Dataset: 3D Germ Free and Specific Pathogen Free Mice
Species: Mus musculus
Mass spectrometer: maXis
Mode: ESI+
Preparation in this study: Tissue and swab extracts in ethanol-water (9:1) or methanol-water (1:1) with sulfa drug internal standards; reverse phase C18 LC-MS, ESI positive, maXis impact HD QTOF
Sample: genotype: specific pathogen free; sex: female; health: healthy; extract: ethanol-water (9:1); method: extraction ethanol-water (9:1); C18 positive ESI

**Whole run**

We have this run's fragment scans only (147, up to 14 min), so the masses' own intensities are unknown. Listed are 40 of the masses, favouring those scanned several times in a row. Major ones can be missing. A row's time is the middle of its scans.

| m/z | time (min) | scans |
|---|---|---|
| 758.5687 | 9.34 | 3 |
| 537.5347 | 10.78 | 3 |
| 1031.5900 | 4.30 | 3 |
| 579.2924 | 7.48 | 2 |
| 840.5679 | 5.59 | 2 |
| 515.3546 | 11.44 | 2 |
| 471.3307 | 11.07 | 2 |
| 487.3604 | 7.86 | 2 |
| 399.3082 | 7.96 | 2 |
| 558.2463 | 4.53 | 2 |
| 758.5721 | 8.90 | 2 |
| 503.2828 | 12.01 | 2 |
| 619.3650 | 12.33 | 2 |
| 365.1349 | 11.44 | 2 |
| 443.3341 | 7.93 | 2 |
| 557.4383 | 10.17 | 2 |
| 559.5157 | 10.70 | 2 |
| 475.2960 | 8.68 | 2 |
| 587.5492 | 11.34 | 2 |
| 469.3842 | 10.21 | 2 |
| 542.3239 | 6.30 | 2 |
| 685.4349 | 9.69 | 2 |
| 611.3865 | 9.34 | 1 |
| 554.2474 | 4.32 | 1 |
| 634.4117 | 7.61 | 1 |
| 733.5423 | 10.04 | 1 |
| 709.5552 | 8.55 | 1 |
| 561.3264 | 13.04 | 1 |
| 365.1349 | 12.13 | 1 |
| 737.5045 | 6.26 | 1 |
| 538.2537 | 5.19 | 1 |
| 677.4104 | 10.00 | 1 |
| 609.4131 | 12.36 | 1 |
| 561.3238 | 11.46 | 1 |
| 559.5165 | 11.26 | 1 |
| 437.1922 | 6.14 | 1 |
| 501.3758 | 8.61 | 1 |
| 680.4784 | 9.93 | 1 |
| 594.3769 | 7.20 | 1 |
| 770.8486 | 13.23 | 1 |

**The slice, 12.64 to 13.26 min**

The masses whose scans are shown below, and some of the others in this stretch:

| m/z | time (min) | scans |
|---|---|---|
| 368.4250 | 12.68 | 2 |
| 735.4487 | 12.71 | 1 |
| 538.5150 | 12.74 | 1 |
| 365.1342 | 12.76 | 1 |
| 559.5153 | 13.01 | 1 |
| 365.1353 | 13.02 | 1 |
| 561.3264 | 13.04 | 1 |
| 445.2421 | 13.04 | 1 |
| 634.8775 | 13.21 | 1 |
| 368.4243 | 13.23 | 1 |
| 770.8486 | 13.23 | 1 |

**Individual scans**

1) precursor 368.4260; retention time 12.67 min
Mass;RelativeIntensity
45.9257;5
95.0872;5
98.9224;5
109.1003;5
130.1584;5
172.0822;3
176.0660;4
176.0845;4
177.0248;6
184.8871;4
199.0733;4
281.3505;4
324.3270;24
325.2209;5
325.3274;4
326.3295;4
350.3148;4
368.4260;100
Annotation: Tentative composition C25H54N+. A better scan would help confirm this.

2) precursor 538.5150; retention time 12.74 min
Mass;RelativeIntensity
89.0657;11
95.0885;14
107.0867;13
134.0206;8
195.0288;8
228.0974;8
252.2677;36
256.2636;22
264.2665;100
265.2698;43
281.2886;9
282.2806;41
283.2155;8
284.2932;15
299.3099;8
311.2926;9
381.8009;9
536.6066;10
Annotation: Ion formula C34H68NO3+; adduct and structure open. A better scan would help confirm this.

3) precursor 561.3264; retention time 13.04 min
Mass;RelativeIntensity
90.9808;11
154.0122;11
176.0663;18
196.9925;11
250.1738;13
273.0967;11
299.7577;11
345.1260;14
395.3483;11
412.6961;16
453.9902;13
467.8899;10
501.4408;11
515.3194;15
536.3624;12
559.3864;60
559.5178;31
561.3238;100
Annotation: Mass differences fit CH2O2 to 515.3194. Formula: undetermined. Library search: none.

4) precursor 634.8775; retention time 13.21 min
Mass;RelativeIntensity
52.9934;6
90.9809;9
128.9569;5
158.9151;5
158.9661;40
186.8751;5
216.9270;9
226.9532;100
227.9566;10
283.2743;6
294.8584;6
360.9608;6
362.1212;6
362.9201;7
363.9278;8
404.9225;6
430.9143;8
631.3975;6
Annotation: Likely salt cluster ion.

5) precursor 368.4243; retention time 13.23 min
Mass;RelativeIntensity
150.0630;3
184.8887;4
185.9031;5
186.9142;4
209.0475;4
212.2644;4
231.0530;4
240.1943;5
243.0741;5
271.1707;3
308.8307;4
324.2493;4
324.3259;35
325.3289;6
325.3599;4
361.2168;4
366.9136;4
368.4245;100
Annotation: Tentative composition C25H54N+.

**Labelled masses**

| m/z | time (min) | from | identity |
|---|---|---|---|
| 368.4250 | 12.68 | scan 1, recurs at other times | tentatively C25H54N+ (perhaps background, or a peak's tail) |
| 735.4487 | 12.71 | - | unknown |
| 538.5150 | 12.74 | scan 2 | probably C34H68NO3+ |
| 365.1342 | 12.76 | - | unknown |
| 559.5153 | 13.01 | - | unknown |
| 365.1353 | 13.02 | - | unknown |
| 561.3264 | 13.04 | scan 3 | unknown |
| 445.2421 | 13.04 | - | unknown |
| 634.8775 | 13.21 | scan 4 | probably a salt cluster ion |
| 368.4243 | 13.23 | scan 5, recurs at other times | tentatively C25H54N+ (perhaps background, or a peak's tail) |
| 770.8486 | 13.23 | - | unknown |